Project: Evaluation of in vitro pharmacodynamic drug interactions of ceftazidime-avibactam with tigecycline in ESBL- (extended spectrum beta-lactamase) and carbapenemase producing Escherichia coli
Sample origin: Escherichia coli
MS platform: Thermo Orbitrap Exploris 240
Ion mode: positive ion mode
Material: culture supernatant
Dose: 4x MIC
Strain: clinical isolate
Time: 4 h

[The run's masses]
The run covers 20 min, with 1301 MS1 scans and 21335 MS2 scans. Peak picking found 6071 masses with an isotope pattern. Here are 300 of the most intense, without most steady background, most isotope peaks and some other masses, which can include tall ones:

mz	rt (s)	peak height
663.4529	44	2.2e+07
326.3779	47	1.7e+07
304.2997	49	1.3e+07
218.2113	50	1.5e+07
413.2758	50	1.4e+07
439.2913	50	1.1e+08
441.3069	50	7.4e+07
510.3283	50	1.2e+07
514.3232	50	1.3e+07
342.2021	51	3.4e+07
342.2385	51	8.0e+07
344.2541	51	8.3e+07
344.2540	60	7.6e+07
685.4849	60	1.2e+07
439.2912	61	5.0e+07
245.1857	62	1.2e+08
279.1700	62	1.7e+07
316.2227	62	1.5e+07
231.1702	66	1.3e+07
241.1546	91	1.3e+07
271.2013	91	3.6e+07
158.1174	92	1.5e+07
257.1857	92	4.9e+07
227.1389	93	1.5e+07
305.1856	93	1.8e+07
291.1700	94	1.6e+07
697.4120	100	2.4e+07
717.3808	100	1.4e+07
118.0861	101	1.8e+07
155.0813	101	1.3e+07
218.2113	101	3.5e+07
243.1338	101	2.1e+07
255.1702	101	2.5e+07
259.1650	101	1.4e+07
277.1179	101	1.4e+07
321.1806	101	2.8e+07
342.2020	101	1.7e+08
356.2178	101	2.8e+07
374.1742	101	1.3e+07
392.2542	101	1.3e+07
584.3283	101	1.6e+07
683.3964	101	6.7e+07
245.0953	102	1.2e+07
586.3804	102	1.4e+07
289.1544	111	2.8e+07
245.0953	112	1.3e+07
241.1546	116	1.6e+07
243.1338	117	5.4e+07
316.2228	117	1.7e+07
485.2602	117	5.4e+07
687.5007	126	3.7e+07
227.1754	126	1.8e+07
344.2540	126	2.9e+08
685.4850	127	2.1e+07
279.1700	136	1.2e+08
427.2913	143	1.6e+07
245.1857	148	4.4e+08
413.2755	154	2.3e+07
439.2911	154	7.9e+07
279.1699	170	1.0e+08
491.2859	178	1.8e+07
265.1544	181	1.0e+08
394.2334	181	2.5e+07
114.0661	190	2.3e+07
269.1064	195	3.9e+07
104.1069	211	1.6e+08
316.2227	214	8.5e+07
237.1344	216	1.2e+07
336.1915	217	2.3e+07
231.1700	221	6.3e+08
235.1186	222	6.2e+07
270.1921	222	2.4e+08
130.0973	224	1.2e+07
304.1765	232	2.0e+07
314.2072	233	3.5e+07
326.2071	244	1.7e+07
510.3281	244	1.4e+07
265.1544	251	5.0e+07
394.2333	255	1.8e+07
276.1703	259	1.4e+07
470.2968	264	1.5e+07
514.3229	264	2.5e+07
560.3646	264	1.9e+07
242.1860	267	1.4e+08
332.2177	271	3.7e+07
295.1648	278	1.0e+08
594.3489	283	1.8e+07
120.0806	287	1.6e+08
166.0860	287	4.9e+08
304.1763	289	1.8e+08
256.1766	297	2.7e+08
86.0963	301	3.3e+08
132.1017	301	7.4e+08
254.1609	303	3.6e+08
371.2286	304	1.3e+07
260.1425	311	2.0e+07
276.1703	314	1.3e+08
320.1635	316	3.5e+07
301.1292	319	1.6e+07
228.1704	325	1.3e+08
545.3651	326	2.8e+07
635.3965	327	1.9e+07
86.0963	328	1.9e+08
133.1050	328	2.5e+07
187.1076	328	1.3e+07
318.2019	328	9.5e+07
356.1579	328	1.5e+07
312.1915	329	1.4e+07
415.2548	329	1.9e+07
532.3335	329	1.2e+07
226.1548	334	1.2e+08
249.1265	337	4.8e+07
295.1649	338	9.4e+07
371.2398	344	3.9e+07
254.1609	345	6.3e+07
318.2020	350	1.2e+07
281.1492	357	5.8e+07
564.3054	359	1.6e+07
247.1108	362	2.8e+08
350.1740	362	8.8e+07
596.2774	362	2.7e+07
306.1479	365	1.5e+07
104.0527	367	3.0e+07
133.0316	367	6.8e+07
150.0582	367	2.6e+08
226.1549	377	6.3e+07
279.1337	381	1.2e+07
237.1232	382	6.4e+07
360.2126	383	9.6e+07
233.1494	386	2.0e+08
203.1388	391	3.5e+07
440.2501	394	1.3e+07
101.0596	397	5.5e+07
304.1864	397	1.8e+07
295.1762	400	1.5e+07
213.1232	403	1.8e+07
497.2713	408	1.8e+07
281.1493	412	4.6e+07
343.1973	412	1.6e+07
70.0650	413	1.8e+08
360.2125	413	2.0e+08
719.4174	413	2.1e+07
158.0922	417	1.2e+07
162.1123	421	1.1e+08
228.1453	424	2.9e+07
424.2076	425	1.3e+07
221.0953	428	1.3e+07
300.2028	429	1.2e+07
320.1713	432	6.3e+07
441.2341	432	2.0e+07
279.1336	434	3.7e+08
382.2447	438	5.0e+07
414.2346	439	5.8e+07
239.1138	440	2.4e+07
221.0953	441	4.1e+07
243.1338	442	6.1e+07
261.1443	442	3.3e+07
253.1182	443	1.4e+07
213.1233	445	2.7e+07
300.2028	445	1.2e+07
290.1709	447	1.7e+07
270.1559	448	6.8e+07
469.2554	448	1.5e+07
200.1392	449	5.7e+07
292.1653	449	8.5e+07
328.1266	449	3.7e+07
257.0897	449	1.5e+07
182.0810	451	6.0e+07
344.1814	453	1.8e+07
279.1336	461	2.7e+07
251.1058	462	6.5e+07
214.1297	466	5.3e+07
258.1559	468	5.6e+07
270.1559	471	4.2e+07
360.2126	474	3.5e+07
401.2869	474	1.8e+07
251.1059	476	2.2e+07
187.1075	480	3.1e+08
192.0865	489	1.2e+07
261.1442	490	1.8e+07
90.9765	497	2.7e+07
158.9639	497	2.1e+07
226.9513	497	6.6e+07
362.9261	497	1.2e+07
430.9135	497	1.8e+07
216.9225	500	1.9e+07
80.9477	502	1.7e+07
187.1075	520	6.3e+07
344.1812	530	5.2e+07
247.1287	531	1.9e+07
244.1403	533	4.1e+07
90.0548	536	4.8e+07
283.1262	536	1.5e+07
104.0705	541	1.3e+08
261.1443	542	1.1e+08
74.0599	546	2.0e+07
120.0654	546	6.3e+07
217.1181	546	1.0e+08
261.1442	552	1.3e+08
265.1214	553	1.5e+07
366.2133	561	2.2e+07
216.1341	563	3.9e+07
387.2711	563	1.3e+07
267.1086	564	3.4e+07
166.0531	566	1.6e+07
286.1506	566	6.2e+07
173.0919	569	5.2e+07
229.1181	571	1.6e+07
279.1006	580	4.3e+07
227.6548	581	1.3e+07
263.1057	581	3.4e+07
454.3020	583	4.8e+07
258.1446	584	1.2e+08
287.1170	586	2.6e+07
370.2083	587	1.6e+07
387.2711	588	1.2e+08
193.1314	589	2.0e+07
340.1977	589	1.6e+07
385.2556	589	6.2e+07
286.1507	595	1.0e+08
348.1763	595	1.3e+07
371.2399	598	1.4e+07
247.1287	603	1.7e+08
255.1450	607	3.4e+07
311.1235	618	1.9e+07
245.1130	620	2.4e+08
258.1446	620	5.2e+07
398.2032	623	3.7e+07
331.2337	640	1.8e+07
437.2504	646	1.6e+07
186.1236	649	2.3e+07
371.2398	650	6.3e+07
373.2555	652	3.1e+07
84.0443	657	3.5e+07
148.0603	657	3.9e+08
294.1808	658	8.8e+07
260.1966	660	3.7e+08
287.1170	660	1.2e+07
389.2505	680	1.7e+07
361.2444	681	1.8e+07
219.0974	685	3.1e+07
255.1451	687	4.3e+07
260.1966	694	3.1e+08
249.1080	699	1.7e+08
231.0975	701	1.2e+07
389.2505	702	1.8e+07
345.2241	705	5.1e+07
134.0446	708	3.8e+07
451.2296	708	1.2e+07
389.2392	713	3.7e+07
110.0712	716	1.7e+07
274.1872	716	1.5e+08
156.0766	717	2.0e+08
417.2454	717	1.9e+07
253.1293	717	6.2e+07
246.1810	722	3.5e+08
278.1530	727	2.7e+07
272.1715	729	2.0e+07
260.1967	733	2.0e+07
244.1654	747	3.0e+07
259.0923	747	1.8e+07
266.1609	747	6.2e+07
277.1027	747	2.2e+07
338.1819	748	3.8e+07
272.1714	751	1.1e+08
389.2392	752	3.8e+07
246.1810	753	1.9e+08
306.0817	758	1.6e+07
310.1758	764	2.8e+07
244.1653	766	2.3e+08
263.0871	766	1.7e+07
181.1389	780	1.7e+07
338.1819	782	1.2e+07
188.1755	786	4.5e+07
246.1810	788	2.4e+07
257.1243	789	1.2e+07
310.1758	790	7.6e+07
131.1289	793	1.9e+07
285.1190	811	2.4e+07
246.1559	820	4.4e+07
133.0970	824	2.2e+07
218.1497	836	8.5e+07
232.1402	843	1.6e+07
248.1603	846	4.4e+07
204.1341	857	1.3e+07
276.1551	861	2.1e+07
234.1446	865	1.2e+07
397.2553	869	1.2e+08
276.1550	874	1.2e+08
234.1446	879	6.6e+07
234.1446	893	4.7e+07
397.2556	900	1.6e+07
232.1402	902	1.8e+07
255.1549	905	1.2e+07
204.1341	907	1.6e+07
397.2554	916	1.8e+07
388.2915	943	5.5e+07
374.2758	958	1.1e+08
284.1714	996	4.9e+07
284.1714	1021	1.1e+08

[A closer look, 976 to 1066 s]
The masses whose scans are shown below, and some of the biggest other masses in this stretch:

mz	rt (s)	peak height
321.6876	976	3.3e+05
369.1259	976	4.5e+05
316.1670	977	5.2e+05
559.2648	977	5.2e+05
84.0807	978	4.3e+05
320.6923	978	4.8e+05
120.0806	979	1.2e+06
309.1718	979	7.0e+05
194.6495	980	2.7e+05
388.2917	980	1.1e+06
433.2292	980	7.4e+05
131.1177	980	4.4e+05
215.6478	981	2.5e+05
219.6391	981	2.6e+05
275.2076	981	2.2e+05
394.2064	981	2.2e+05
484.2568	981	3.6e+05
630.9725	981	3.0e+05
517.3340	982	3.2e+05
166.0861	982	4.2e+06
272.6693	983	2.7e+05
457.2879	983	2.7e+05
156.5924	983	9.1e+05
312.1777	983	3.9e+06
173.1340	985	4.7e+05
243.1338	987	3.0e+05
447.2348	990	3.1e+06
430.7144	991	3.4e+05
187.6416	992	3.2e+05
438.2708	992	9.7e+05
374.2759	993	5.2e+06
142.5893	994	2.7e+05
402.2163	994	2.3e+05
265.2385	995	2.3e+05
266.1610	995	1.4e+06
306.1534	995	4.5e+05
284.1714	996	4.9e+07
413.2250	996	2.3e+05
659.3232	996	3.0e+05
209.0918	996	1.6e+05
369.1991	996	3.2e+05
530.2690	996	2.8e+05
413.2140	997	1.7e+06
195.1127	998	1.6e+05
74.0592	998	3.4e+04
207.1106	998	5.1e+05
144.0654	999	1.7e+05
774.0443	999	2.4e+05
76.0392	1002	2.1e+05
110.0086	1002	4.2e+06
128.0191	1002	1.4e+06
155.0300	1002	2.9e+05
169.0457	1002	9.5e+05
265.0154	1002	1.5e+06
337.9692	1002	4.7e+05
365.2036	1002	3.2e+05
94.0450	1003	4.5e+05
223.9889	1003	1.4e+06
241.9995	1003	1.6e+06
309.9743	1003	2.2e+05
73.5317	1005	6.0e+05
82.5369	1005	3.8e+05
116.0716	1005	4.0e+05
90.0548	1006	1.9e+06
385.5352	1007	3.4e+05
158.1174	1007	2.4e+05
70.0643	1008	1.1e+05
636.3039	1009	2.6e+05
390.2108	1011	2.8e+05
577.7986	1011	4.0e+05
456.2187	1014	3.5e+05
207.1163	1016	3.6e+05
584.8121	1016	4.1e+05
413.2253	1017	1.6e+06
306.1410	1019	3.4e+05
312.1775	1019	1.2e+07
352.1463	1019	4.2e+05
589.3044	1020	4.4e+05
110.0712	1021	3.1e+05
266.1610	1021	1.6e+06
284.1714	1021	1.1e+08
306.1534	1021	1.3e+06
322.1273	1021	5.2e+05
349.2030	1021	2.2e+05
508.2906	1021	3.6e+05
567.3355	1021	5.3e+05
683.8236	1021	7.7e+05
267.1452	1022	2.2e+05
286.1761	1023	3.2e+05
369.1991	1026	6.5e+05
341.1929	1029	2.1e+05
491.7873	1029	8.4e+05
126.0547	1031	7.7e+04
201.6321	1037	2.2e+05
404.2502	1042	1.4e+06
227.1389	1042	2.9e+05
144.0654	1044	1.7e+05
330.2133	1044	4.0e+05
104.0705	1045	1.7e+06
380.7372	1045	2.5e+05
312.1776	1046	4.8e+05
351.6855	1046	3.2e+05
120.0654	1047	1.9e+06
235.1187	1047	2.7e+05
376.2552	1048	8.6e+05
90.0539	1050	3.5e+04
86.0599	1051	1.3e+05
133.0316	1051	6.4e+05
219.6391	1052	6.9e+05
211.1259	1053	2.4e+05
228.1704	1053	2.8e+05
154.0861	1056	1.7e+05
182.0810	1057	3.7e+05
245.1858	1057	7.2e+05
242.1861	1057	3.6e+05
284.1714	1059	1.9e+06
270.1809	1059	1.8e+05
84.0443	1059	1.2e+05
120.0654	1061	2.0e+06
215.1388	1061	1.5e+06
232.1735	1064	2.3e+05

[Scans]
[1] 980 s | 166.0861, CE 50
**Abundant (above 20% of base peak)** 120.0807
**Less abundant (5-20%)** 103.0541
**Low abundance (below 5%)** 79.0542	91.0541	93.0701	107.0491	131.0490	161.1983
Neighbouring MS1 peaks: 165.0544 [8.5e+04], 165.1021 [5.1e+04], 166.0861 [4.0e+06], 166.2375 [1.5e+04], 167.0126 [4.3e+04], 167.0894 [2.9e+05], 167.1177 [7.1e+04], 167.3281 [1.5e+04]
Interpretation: [M+H]+ of Phenylalanine (C9H11NO2); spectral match. C(c1ccccc1)C(N)C(=O)O.
Peak formulas, by exact mass: m/z 79.0542 C6H7+; m/z 91.0541 C7H7+; m/z 93.0701 C7H9+; m/z 103.0541 C8H7+; m/z 107.0491 C7H7O+; m/z 120.0807 C8H10N+; m/z 131.0490 C9H7O+

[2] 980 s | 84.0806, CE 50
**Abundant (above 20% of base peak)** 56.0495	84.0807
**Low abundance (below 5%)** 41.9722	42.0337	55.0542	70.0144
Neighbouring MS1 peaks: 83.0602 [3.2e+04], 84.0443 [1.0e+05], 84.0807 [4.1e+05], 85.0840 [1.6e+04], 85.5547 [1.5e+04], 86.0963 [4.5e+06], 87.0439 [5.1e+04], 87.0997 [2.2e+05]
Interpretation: Ion formula C5H10N+; adduct and structure open. Possibly formed in the source.
Peak formulas, by exact mass: m/z 42.0337 C2H4N+; m/z 55.0542 C4H7+; m/z 56.0495 C3H6N+; m/z 84.0807 C5H10N+ (precursor)

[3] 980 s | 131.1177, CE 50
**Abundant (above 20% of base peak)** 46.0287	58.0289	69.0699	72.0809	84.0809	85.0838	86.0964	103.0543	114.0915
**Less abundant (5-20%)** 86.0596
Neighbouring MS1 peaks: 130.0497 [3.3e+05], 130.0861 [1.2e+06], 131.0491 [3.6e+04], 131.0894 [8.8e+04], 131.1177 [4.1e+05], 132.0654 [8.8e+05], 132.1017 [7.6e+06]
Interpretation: C6H15N2O+; most likely C6H14N2O as [M+H]+. No structure assigned.
Chance of each structure for C6H14N2O [M+H]+: N-(5-aminopentyl)formamide, NCCCCCNC=O, p=0.45; none of these, p=0.55
Peak formulas, by exact mass: m/z 46.0287 CH4NO+; m/z 58.0289 C2H4NO+; m/z 69.0699 C5H9+; m/z 72.0809 C4H10N+; m/z 84.0809 C5H10N+; m/z 86.0596 C4H8NO+; m/z 86.0964 C5H12N+; m/z 114.0915 C6H12NO+

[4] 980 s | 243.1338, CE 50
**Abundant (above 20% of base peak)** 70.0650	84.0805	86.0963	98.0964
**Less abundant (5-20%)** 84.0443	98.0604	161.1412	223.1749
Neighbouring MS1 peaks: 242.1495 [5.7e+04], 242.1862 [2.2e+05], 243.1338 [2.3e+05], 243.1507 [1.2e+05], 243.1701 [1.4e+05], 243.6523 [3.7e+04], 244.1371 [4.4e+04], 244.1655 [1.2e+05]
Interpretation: C11H19N2O4+; most likely C11H18N2O4 as [M+H]+. No structure assigned. Likely class: Carboxylic acids and derivatives.
Peak formulas, by exact mass: m/z 70.0650 C4H8N+; m/z 84.0443 C4H6NO+; m/z 84.0805 C5H10N+; m/z 86.0963 C5H12N+; m/z 98.0604 C5H8NO+; m/z 98.0964 C6H12N+

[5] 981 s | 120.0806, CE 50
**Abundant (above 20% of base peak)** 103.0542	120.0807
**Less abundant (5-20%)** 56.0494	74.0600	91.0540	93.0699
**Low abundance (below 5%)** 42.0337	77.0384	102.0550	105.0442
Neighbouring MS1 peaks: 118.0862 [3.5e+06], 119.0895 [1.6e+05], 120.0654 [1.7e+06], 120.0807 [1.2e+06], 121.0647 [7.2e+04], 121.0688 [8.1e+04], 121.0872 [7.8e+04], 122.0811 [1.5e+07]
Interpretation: Ion formula C8H10N+; adduct and structure open. Possibly formed in the source.
Peak formulas, by exact mass: m/z 56.0494 C3H6N+; m/z 77.0384 C6H5+; m/z 91.0540 C7H7+; m/z 93.0699 C7H9+; m/z 103.0542 C8H7+; m/z 120.0807 C8H10N+ (precursor)

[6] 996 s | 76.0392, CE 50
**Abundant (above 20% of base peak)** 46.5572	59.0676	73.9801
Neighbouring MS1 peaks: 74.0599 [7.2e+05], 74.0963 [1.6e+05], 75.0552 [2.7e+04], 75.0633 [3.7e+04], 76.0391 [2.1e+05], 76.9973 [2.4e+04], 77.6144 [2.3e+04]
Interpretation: Tentative composition C2H6NO2+. A better scan would help confirm this. Some main peaks are unassigned, so the spectrum may be mixed.

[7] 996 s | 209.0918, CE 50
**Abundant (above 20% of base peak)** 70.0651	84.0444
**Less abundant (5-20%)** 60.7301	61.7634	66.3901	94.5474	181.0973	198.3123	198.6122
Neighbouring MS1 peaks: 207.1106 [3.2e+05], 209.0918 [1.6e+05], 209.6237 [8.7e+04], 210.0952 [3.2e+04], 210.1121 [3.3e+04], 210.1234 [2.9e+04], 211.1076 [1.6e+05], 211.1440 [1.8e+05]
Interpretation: Ion formula C10H13N2O3+; adduct and structure open. Likely class: Carboxylic acids and derivatives.
Chance of each structure: 1,7-diazatricyclo[7.3.0.03,7]dodecane-2,6,8-trione, O=C1C2CCC(=O)N2C(=O)C2CCCN12 as [M+H]+, p=0.21; Cyclo(Pro-Glu), O=C(O)CCC1NC(=O)C2CCCN2C1=O as [M+H-H2O]+, p=0.10; PyroGlu-Pro, O=C1CCC(C(=O)N2CCCC2C(=O)O)N1 as [M+H-H2O]+, p=0.06; none of these, p=0.63
Peak formulas, by exact mass: m/z 70.0651 C4H8N+; m/z 84.0444 C4H6NO+; m/z 181.0973 C9H13N2O2+

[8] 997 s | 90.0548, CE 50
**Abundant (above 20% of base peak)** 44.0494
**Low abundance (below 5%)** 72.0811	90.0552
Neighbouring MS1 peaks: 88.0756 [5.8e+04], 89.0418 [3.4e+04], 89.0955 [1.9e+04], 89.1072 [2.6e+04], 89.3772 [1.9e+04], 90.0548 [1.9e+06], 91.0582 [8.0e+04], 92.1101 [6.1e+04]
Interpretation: Tentatively Alanine, CC(N)C(=O)O (C3H7NO2, [M+H]+).
Chance of each structure for C3H7NO2 [M+H]+: Alanine, CC(N)C(=O)O, p=0.51; Sarcosine, CNCC(=O)O, p=0.13; none of these, p=0.36
Peak formulas, by exact mass: m/z 44.0494 C2H6N+; m/z 90.0552 C3H8NO2+ (precursor)

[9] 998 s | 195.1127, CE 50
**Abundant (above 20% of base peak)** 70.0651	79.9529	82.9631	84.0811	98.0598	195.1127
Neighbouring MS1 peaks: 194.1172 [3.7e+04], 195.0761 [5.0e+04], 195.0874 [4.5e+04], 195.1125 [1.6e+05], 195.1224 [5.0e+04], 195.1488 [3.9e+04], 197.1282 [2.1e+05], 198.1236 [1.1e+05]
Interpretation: C10H15N2O2+; most likely C10H14N2O2 as [M+H]+. No structure assigned. The spectrum may be mixed.
Chance of each structure for C10H14N2O2 [M+H]+: O=C1C2CCCN2C(=O)C2CCCN12, p=0.41; none of these, p=0.59
Peak formulas, by exact mass: m/z 70.0651 C4H8N+; m/z 84.0811 C5H10N+; m/z 98.0598 C5H8NO+; m/z 195.1127 C10H15N2O2+ (precursor)

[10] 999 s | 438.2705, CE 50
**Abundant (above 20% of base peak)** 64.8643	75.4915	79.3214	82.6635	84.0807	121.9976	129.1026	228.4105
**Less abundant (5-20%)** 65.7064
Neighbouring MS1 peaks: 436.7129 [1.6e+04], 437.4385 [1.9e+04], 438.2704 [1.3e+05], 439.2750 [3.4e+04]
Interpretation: C21H36N5O5+; most likely C21H35N5O5 as [M+H]+. No structure assigned. Some main peaks are unassigned, so the spectrum may be mixed.

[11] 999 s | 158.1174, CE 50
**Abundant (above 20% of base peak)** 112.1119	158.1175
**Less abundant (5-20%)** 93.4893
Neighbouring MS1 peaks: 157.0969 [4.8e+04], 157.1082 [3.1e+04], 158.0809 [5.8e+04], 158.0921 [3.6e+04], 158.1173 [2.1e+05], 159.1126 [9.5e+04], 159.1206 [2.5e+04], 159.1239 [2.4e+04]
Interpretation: Ion formula C8H16NO2+; adduct and structure open. A better scan would help confirm this.
Peak formulas, by exact mass: m/z 112.1119 C7H14N+; m/z 158.1175 C8H16NO2+ (precursor)

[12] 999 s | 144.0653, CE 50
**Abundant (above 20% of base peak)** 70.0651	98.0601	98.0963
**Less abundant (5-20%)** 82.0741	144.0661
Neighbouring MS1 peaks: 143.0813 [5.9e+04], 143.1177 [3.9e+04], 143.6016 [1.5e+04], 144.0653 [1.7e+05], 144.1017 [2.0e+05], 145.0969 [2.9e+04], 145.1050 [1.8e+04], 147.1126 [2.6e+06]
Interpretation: Ion formula C6H10NO3+; adduct and structure open. Some main peaks are unassigned, so the spectrum may be mixed. The spectrum may be mixed.

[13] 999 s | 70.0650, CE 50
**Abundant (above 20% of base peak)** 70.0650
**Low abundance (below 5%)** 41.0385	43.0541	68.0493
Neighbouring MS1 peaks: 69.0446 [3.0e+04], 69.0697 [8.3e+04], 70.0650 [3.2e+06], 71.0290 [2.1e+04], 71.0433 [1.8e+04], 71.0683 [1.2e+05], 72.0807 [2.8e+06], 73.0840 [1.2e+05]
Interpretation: Ion formula C4H8N+; adduct and structure open.
Peak formulas, by exact mass: m/z 41.0385 C3H5+; m/z 43.0541 C3H7+; m/z 70.0650 C4H8N+ (precursor)

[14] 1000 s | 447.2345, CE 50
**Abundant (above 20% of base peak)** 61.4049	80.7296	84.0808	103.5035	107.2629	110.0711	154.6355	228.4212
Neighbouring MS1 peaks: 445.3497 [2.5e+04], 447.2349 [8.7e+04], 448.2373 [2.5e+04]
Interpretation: Tentative composition C21H31N6O5+. Some main peaks are unassigned, so the spectrum may be mixed.

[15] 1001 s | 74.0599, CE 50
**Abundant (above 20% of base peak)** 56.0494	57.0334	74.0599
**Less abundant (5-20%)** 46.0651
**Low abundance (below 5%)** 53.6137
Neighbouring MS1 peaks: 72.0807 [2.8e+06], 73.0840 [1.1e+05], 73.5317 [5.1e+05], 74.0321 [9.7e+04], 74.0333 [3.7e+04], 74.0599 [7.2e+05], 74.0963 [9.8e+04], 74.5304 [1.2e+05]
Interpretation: C3H8NO+; most likely C3H7NO as [M+H]+. No structure assigned.
Chance of each structure for C3H7NO [M+H]+: Aminoacetone, CC(=O)CN, p=0.39; Propanamide, CCC(N)=O, p=0.09; 2-aminoprop-2-en-1-ol, C=C(N)CO, p=0.03; none of these, p=0.49
Peak formulas, by exact mass: m/z 46.0651 C2H8N+; m/z 56.0494 C3H6N+; m/z 57.0334 C3H5O+; m/z 74.0599 C3H8NO+ (precursor)

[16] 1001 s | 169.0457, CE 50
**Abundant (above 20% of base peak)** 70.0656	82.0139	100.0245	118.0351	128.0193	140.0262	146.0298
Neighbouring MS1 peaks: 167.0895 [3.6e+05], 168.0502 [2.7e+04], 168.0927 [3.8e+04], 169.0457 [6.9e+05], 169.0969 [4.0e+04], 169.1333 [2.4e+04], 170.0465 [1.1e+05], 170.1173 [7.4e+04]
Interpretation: Likely magnesium adduct ion: MgC5H9N2O3+.

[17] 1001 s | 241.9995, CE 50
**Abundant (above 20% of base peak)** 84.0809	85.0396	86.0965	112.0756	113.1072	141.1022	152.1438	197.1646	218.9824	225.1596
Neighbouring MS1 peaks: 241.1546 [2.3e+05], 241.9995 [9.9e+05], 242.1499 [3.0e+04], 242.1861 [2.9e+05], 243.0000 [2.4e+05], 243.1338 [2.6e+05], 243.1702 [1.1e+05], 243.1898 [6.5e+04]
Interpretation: No confident match or formula.

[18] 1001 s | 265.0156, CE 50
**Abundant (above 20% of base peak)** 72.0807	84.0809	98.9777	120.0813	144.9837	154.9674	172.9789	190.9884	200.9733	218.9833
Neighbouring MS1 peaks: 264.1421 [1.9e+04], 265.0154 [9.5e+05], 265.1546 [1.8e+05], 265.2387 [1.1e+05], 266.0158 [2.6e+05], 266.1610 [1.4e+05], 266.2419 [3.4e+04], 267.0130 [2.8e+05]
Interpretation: Reads as inorganic or metal-containing ion.

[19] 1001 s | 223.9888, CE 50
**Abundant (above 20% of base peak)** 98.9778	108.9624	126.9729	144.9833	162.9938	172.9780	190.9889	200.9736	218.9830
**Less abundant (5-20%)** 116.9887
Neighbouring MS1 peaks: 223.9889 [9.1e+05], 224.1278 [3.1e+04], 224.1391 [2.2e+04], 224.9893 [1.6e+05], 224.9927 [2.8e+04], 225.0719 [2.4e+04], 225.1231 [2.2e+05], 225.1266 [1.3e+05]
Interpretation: Reads as inorganic or metal-containing ion.

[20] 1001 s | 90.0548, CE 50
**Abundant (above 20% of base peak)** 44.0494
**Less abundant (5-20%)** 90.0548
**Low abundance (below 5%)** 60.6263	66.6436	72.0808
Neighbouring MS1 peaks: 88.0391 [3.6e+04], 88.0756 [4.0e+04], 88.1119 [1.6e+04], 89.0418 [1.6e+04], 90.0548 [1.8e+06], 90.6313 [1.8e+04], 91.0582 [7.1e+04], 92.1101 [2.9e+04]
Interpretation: Tentatively Alanine, CC(N)C(=O)O (C3H7NO2, [M+H]+). Likely class: Carboxylic acids and derivatives.
Chance of each structure for C3H7NO2 [M+H]+: Alanine, CC(N)C(=O)O, p=0.51; Sarcosine, CNCC(=O)O, p=0.13; none of these, p=0.36
Peak formulas, by exact mass: m/z 44.0494 C2H6N+; m/z 90.0548 C3H8NO2+ (precursor)

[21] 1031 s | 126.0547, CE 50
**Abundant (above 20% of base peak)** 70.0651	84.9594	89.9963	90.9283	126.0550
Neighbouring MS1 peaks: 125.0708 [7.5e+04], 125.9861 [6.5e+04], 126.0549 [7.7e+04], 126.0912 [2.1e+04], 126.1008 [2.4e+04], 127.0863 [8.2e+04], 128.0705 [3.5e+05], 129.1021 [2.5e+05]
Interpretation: Tentative composition C6H8NO2+. The spectrum may be mixed.

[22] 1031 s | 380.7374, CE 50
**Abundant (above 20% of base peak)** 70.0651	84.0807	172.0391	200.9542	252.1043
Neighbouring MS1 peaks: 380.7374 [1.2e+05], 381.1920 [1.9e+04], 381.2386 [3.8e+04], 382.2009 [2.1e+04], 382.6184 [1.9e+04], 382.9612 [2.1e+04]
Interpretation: Fragments with one fitting formula: 84.0807 C5H10N+, 70.0651 C4H8N+. Possible markers: 84.0807 (lysine or pipecolate immonium), 70.0651 (proline immonium).

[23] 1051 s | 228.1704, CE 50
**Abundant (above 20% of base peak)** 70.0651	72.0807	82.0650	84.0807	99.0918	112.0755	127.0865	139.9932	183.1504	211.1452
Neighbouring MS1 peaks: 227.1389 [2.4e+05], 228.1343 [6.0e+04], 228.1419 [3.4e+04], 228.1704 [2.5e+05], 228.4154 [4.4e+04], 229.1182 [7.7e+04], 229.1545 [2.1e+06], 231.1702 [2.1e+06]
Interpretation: Ion formula C11H22N3O2+; adduct and structure open.
Peak formulas, by exact mass: m/z 70.0651 C4H8N+; m/z 72.0807 C4H10N+; m/z 82.0650 C5H8N+; m/z 84.0807 C5H10N+; m/z 99.0918 C5H11N2+; m/z 112.0755 C6H10NO+; m/z 127.0865 C6H11N2O+

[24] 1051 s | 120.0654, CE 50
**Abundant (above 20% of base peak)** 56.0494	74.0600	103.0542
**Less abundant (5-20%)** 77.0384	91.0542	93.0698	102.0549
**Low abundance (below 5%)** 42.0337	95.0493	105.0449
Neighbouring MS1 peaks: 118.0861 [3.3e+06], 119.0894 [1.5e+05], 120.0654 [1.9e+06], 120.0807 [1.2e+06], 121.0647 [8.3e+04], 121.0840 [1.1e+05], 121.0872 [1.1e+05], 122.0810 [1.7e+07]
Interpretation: Ion formula C4H10NO3+; adduct and structure open.

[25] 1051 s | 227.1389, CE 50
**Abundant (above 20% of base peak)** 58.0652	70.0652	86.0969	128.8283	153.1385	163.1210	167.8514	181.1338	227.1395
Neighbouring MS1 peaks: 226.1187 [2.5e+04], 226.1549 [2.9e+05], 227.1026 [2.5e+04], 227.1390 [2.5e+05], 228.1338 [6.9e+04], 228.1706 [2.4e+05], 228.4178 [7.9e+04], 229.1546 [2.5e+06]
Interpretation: C11H19N2O3+; most likely C11H18N2O3 as [M+H]+. No structure assigned.
Chance of each structure for C11H18N2O3 [M+H]+: Staphyloamide A, CCC(C)C1NC(=O)C2(O)CCCN2C1=O, p=0.06; cyclo(2-Hydroxy-Pro-Leu), CC(C)CC1NC(=O)C2(O)CCCN2C1=O, p=0.05; CCC(C)C1NC(=O)C2CCC(O)N2C1=O, p=0.04; none of these, p=0.85
Peak formulas, by exact mass: m/z 58.0652 C3H8N+; m/z 70.0652 C4H8N+; m/z 86.0969 C5H12N+; m/z 153.1385 C9H17N2+; m/z 181.1338 C10H17N2O+; m/z 227.1395 C11H19N2O3+ (precursor)

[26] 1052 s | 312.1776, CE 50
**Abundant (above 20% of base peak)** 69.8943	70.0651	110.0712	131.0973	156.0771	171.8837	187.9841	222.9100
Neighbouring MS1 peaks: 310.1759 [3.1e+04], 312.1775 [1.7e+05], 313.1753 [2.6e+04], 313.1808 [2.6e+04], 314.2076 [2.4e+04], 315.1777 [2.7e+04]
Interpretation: C12H22N7O3+; most likely C12H21N7O3 as [M+H]+. No structure assigned. A better scan would help confirm this.
Chance of each structure for C12H21N7O3 [M+H]+: histidylarginine, NC(N)=NCCCC(NC(=O)C(N)Cc1cnc[nH]1)C(=O)O, p=0.38; none of these, p=0.62
Peak formulas, by exact mass: m/z 70.0651 C4H8N+; m/z 110.0712 C5H8N3+; m/z 156.0771 C6H10N3O2+

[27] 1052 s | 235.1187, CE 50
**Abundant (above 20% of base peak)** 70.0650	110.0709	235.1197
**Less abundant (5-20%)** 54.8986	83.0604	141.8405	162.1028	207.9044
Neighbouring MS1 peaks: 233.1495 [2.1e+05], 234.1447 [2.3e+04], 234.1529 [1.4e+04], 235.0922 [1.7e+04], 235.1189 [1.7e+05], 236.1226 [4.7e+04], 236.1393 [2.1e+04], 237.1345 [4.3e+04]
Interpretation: Likely Cyclo(his-pro), O=C1C(Cc2cnc[nH]2)N=C(O)C2CCCN12 (C11H14N4O2, [M+H]+). Likely class: Carboxylic acids and derivatives.
Chance of each structure for C11H14N4O2 [M+H]+: Cyclo(his-pro), O=C1C(Cc2cnc[nH]2)N=C(O)C2CCCN12, p=0.82; none of these, p=0.18
Peak formulas, by exact mass: m/z 70.0650 C4H8N+ pyrrolinium (proline/pyrrolidine immonium); m/z 83.0604 C4H7N2+ (*Cc1cnc[nH]1); m/z 110.0709 C5H8N3+ histidine immonium; m/z 162.1028 C9H12N3+; m/z 235.1197 C11H15N4O2+ (precursor)

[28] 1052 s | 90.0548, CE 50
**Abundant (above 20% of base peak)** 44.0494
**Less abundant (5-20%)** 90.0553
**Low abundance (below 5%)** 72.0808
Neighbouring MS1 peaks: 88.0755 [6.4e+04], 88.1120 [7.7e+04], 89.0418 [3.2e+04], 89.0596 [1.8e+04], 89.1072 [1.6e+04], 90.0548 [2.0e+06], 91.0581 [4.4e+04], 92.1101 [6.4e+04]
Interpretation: Tentatively Alanine, CC(N)C(=O)O (C3H7NO2, [M+H]+). Likely class: Carboxylic acids and derivatives.
Chance of each structure for C3H7NO2 [M+H]+: Alanine, CC(N)C(=O)O, p=0.51; Sarcosine, CNCC(=O)O, p=0.13; none of these, p=0.36
Peak formulas, by exact mass: m/z 44.0494 C2H6N+; m/z 90.0553 C3H8NO2+ (precursor)

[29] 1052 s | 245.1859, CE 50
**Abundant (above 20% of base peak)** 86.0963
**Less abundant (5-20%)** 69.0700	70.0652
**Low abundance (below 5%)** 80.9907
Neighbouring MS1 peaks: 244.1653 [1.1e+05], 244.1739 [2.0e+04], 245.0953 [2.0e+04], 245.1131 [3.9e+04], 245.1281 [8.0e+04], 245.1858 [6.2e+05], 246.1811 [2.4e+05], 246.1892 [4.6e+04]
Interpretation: [M+H]+ of C12H24N2O3; a weak lead is H-Leu-Ile-OH, CCC(C)C(NC(=O)C(N)CC(C)C)C(=O)O or something close to it. Likely class: Carboxylic acids and derivatives.
Peak formulas, by exact mass: m/z 69.0700 C5H9+; m/z 70.0652 C4H8N+; m/z 86.0963 C5H12N+

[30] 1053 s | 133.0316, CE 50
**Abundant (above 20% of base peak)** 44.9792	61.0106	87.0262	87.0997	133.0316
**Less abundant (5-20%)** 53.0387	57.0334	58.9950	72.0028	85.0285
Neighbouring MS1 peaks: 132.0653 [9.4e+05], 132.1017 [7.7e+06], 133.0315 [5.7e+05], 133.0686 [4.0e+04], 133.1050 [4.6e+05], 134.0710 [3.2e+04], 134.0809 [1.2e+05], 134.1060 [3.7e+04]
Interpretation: C5H9O2S+; most likely C5H8O2S as [M+H]+. No structure assigned. The spectrum may be mixed.
Chance of each structure for C5H8O2S [M+H]+: 3-methylsulfanyloxolan-2-one, CSC1CCOC1=O, p=0.19; none of these, p=0.81
Peak formulas, by exact mass: m/z 44.9792 CHS+; m/z 53.0387 C4H5+; m/z 57.0334 C3H5O+; m/z 58.9950 C2H3S+; m/z 61.0106 C2H5S+; m/z 85.0285 C4H5O2+; m/z 87.0262 C4H7S+; m/z 133.0316 C5H9O2S+ (precursor)

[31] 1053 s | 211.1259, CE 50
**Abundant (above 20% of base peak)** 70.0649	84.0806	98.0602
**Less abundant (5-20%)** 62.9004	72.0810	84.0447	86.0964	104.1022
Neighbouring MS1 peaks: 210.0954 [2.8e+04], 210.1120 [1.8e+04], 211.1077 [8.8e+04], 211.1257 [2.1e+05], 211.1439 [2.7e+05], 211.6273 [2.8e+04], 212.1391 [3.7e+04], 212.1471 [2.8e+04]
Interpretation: Fragments with one fitting formula: 86.0964 C5H12N+, 84.0806 C5H10N+, 72.0810 C4H10N+, 70.0649 C4H8N+. Possible markers: 84.0806 (lysine or pipecolate immonium), 70.0649 (proline immonium). The spectrum may be mixed.

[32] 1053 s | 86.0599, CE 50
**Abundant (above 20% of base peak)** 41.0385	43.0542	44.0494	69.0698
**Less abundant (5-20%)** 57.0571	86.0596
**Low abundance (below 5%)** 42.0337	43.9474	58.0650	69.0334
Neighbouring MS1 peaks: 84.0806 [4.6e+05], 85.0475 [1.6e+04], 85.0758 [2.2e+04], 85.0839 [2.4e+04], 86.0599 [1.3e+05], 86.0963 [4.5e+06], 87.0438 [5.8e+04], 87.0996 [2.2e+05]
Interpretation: C4H8NO+; most likely C4H7NO as [M+H]+. No structure assigned. The spectrum may be mixed.
Chance of each structure for C4H7NO [M+H]+: pyrrolidin-3-one, O=C1CCNC1, p=0.10; 2-methylazetidin-3-one, CC1NCC1=O, p=0.03; none of these, p=0.87
Peak formulas, by exact mass: m/z 41.0385 C3H5+; m/z 42.0337 C2H4N+; m/z 43.0542 C3H7+; m/z 44.0494 C2H6N+; m/z 69.0334 C4H5O+; m/z 86.0596 C4H8NO+ (precursor)

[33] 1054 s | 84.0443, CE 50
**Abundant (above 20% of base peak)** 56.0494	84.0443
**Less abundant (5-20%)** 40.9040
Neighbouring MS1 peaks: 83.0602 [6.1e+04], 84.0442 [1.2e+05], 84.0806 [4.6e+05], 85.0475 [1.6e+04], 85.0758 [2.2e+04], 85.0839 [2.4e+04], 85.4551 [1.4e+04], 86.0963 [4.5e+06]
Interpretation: Ion formula C4H6NO+; adduct and structure open. A better scan would help confirm this. The spectrum may be mixed.
Peak formulas, by exact mass: m/z 56.0494 C3H6N+; m/z 84.0443 C4H6NO+ (precursor)

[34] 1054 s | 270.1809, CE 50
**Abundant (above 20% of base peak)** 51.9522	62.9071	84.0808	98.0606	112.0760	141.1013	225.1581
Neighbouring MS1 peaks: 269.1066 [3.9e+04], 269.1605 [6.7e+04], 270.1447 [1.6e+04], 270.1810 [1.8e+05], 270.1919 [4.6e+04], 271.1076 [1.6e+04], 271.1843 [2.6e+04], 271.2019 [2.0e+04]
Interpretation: Ion formula C13H24N3O3+; adduct and structure open. Likely class: Carboxylic acids and derivatives. A better scan would help confirm this.
Peak formulas, by exact mass: m/z 84.0808 C5H10N+; m/z 98.0606 C5H8NO+; m/z 112.0760 C6H10NO+; m/z 141.1013 C7H13N2O+

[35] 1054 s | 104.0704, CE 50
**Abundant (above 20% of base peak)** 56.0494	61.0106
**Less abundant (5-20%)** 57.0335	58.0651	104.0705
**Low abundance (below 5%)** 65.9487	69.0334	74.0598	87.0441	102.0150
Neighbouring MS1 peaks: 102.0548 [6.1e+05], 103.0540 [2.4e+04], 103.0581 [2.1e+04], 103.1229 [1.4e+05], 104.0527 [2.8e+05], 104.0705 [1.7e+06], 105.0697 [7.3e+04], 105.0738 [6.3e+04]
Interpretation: C4H10NO2+; most likely C4H9NO2 as [M+H]+. No structure assigned.
Chance of each structure for C4H9NO2 [M+H]+: (3-aminooxetan-3-yl)methanol, NC1(CO)COC1, p=0.11; none of these, p=0.89
Peak formulas, by exact mass: m/z 56.0494 C3H6N+; m/z 57.0335 C3H5O+; m/z 58.0651 C3H8N+; m/z 74.0598 C3H8NO+; m/z 87.0441 C4H7O2+; m/z 104.0705 C4H10NO2+ (precursor)

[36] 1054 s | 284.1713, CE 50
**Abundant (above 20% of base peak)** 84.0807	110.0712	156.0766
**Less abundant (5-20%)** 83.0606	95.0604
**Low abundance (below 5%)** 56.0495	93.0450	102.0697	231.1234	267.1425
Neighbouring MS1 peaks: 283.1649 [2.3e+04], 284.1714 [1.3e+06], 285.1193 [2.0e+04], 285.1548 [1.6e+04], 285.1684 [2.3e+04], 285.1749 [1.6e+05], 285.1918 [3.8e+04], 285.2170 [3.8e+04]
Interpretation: [M+H]+ of C12H21N5O3; probably lysylhistidine, NCCCCC(N)C(=O)NC(Cc1cnc[nH]1)C(=O)O or a near isomer. Likely class: Carboxylic acids and derivatives.
Peak formulas, by exact mass: m/z 83.0606 C4H7N2+; m/z 84.0807 C5H10N+; m/z 95.0604 C5H7N2+; m/z 110.0712 C5H8N3+; m/z 156.0766 C6H10N3O2+; m/z 231.1234 C12H15N4O+

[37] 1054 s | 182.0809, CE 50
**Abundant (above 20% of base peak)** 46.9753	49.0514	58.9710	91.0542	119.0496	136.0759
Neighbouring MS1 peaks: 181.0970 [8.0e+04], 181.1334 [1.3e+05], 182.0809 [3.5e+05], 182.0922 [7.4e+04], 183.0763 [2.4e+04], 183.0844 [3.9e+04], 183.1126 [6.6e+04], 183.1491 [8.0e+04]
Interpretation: C9H12NO3+; most likely C9H11NO3 as [M+H]+. No structure assigned. Likely class: Carboxylic acids and derivatives. A better scan would help confirm this.
Chance of each structure for C9H11NO3 [M+H]+: Tyrosine, NC(Cc1ccc(O)cc1)C(=O)O, p=0.39; 3-Hydroxyphenylalanine, NC(Cc1cccc(O)c1)C(=O)O, p=0.03; none of these, p=0.58
Peak formulas, by exact mass: m/z 91.0542 C7H7+; m/z 119.0496 C8H7O+; m/z 136.0759 C8H10NO+

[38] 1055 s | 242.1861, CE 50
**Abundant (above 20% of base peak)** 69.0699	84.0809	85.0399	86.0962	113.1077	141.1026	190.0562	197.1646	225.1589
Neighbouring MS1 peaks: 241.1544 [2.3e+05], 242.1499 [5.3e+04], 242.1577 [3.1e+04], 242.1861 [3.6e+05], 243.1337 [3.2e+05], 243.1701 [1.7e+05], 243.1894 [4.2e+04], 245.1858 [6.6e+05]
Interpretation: C12H24N3O2+; most likely C12H23N3O2 as [M+H]+. No structure assigned.
Chance of each structure for C12H23N3O2 [M+H]+: 3-(4-aminobutyl)-6-(2-methylpropyl)piperazine-2,5-dione, CC(C)CC1NC(=O)C(CCCCN)NC1=O, p=0.34; 3-(4-aminobutyl)-6-[(2S)-butan-2-yl]piperazine-2,5-dione, CCC(C)C1NC(=O)C(CCCCN)NC1=O (in silico), p=0.12; none of these, p=0.54
Peak formulas, by exact mass: m/z 69.0699 C5H9+; m/z 84.0809 C5H10N+; m/z 85.0399 C3H5N2O+; m/z 86.0962 C5H12N+; m/z 113.1077 C6H13N2+; m/z 141.1026 C7H13N2O+; m/z 197.1646 C11H21N2O+; m/z 225.1589 C12H21N2O2+

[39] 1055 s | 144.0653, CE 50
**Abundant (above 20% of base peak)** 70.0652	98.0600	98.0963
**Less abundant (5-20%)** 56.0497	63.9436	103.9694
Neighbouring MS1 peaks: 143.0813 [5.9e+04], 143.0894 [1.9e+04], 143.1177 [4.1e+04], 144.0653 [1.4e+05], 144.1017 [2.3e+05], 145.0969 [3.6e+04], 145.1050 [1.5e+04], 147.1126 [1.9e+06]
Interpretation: C6H10NO3+; most likely C6H9NO3 as [M+H]+. No structure assigned. Some main peaks are unassigned, so the spectrum may be mixed. The spectrum may be mixed.

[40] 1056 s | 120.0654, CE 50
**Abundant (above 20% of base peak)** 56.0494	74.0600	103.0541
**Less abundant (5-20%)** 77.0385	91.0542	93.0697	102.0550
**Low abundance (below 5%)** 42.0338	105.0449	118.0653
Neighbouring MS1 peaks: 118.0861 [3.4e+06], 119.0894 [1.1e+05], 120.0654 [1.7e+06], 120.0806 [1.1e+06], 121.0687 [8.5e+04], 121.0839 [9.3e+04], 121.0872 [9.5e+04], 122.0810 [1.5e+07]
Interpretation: Ion formula C4H10NO3+; adduct and structure open.

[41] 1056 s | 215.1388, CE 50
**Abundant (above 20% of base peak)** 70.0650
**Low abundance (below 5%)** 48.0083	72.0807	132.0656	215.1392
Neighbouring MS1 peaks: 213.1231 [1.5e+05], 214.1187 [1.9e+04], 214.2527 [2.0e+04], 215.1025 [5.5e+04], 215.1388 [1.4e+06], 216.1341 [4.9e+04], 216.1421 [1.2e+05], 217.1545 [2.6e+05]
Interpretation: [M+H]+ of C10H18N2O3; probably H-Pro-Val-OH, CC(C)C(NC(=O)C1CCCN1)C(=O)O or a near isomer. Likely class: Carboxylic acids and derivatives.
Peak formulas, by exact mass: m/z 70.0650 C4H8N+; m/z 215.1392 C10H19N2O3+ (precursor)

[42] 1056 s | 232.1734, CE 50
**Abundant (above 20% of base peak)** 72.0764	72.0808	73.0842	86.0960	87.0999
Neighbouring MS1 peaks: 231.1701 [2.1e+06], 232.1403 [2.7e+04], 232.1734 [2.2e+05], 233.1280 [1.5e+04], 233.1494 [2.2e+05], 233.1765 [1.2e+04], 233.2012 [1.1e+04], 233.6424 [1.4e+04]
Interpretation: [M+H]+ of C11H22N2O3; a weak lead is ValylIsoleucine, CCC(C)C(NC(=O)C(N)C(C)C)C(=O)O or something close to it. Likely class: Carboxylic acids and derivatives. What was isolated is the M+1 isotope of that ion.

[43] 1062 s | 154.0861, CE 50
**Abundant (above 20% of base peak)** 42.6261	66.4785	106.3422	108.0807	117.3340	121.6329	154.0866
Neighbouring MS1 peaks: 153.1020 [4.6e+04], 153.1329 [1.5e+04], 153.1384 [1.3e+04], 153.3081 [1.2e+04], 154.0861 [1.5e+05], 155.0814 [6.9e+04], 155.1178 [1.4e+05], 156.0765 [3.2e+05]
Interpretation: Ion formula C8H12NO2+; adduct and structure open. A better scan would help confirm this.

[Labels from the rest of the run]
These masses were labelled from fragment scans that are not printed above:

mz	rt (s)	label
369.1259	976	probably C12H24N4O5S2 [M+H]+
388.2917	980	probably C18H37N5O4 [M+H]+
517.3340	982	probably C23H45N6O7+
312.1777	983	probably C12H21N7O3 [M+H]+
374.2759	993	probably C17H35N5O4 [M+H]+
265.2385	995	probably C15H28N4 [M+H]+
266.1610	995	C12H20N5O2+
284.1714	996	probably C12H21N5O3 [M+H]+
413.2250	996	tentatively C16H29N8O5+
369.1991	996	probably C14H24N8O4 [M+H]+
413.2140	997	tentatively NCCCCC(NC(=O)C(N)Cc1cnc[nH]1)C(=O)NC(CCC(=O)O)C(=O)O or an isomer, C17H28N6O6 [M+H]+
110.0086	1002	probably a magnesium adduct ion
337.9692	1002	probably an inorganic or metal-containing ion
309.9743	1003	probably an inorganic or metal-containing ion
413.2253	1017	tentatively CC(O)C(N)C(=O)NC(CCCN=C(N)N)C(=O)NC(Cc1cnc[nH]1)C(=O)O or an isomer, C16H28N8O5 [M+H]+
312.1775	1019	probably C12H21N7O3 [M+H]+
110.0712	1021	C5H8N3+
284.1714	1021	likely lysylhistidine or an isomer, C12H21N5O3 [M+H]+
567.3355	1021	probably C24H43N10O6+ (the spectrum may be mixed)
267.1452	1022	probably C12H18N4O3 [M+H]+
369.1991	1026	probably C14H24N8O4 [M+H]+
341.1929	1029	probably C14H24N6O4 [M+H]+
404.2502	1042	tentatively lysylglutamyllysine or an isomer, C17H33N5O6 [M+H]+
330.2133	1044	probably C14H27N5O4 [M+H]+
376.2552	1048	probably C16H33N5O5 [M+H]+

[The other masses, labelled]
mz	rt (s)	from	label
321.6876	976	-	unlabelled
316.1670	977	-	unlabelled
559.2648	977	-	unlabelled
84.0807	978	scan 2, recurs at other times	C5H10N+ (perhaps background, or a peak's tail)
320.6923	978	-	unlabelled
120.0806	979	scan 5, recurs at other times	C8H10N+ (perhaps background, or a peak's tail)
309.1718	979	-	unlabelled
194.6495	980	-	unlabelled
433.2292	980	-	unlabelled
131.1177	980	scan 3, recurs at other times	probably C6H14N2O [M+H]+ (perhaps background, or a peak's tail)
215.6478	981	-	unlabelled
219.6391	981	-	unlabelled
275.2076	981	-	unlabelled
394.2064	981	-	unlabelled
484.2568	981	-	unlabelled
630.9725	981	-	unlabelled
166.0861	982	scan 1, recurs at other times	putatively Phenylalanine, C9H11NO2 [M+H]+ (perhaps background, or a peak's tail)
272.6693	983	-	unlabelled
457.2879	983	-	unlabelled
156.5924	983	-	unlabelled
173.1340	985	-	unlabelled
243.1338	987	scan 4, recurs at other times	probably C11H18N2O4 [M+H]+ (perhaps background, or a peak's tail)
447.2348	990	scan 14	tentatively C21H31N6O5+ (the spectrum may be mixed)
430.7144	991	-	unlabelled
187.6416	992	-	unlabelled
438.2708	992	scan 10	probably C21H35N5O5 [M+H]+ (the spectrum may be mixed)
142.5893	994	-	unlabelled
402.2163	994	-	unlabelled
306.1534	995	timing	probably [M+Na]+ of the molecule that gives 284.1714 (C12H21N5O3)
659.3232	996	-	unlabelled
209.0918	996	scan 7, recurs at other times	C10H13N2O3+ (perhaps background, or a peak's tail)
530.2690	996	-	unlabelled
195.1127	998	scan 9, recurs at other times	probably C10H14N2O2 [M+H]+ (the spectrum may be mixed) (perhaps background, or a peak's tail)
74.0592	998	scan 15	probably C3H7NO [M+H]+
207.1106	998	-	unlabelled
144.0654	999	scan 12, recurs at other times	probably C6H10NO3+ (the spectrum may be mixed) (perhaps background, or a peak's tail)
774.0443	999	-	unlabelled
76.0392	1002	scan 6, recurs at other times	tentatively C2H6NO2+ (the spectrum may be mixed) (perhaps background, or a peak's tail)
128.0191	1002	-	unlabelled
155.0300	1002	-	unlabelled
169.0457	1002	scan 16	probably a magnesium adduct ion
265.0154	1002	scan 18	probably an inorganic or metal-containing ion
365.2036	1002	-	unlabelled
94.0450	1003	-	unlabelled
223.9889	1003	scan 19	probably an inorganic or metal-containing ion
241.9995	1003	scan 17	unlabelled
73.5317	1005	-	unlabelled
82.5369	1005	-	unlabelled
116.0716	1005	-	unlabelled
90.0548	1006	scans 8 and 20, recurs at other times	tentatively Alanine, C3H7NO2 [M+H]+ (perhaps background, or a peak's tail)
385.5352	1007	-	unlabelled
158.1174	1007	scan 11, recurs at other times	probably C8H16NO2+ (perhaps background, or a peak's tail)
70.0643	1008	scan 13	C4H8N+
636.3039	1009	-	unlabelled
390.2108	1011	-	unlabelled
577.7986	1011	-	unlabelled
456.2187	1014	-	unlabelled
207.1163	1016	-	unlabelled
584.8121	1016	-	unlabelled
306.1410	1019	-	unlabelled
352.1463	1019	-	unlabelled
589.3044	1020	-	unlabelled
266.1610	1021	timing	probably [M+H-H2O]+ of the molecule that gives 284.1714 (likely lysylhistidine or an isomer)
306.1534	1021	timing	probably [M+Na]+ of the molecule that gives 284.1714 (likely lysylhistidine or an isomer)
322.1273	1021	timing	probably [M+K]+ of the molecule that gives 284.1714 (likely lysylhistidine or an isomer)
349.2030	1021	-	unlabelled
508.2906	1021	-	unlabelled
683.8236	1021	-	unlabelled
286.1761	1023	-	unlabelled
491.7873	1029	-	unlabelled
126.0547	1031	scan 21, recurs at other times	tentatively C6H8NO2+ (the spectrum may be mixed) (perhaps background, or a peak's tail)
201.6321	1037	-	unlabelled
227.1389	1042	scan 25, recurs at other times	probably C11H18N2O3 [M+H]+ (perhaps background, or a peak's tail)
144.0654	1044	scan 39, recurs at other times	probably C6H9NO3 [M+H]+ (the spectrum may be mixed) (perhaps background, or a peak's tail)
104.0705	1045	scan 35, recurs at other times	probably C4H9NO2 [M+H]+ (perhaps background, or a peak's tail)
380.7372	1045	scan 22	unlabelled
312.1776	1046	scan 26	probably C12H21N7O3 [M+H]+
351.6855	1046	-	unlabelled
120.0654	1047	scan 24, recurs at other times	probably C4H10NO3+ (perhaps background, or a peak's tail)
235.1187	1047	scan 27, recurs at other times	likely Cyclo(his-pro), C11H14N4O2 [M+H]+ (perhaps background, or a peak's tail)
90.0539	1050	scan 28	tentatively Alanine, C3H7NO2 [M+H]+
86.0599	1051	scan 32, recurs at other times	probably C4H7NO [M+H]+ (the spectrum may be mixed) (perhaps background, or a peak's tail)
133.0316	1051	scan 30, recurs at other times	probably C5H8O2S [M+H]+ (the spectrum may be mixed) (perhaps background, or a peak's tail)
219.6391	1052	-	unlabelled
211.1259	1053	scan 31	unlabelled
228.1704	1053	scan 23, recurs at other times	C11H22N3O2+ (perhaps background, or a peak's tail)
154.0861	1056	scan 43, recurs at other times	probably C8H12NO2+ (perhaps background, or a peak's tail)
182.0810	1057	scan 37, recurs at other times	probably C9H11NO3 [M+H]+ (perhaps background, or a peak's tail)
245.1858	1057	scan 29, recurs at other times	tentatively H-Leu-Ile-OH or an isomer, C12H24N2O3 [M+H]+ (perhaps background, or a peak's tail)
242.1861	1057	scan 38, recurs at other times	probably C12H23N3O2 [M+H]+ (perhaps background, or a peak's tail)
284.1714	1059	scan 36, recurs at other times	likely lysylhistidine or an isomer, C12H21N5O3 [M+H]+ (perhaps background, or a peak's tail)
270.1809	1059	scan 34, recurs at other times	probably C13H24N3O3+ (perhaps background, or a peak's tail)
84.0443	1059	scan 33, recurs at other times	probably C4H6NO+ (the spectrum may be mixed) (perhaps background, or a peak's tail)
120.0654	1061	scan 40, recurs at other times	probably C4H10NO3+ (perhaps background, or a peak's tail)
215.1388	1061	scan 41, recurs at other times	likely H-Pro-Val-OH or an isomer, C10H18N2O3 [M+H]+ (perhaps background, or a peak's tail)
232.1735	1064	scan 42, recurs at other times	perhaps an isotope peak of C11H23N2O3+ (perhaps background, or a peak's tail)

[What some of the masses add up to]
- At 996 s, 2 masses probably come from one molecule, C12H21N5O3: 284.1714 [M+H]+ and 306.1534 [M+Na]+.
- At 1021 s, 4 masses probably come from one molecule, likely lysylhistidine or an isomer (C12H21N5O3): 284.1714 [M+H]+, 306.1534 [M+Na]+, 322.1273 [M+K]+ and 266.1610 [M+H-H2O]+.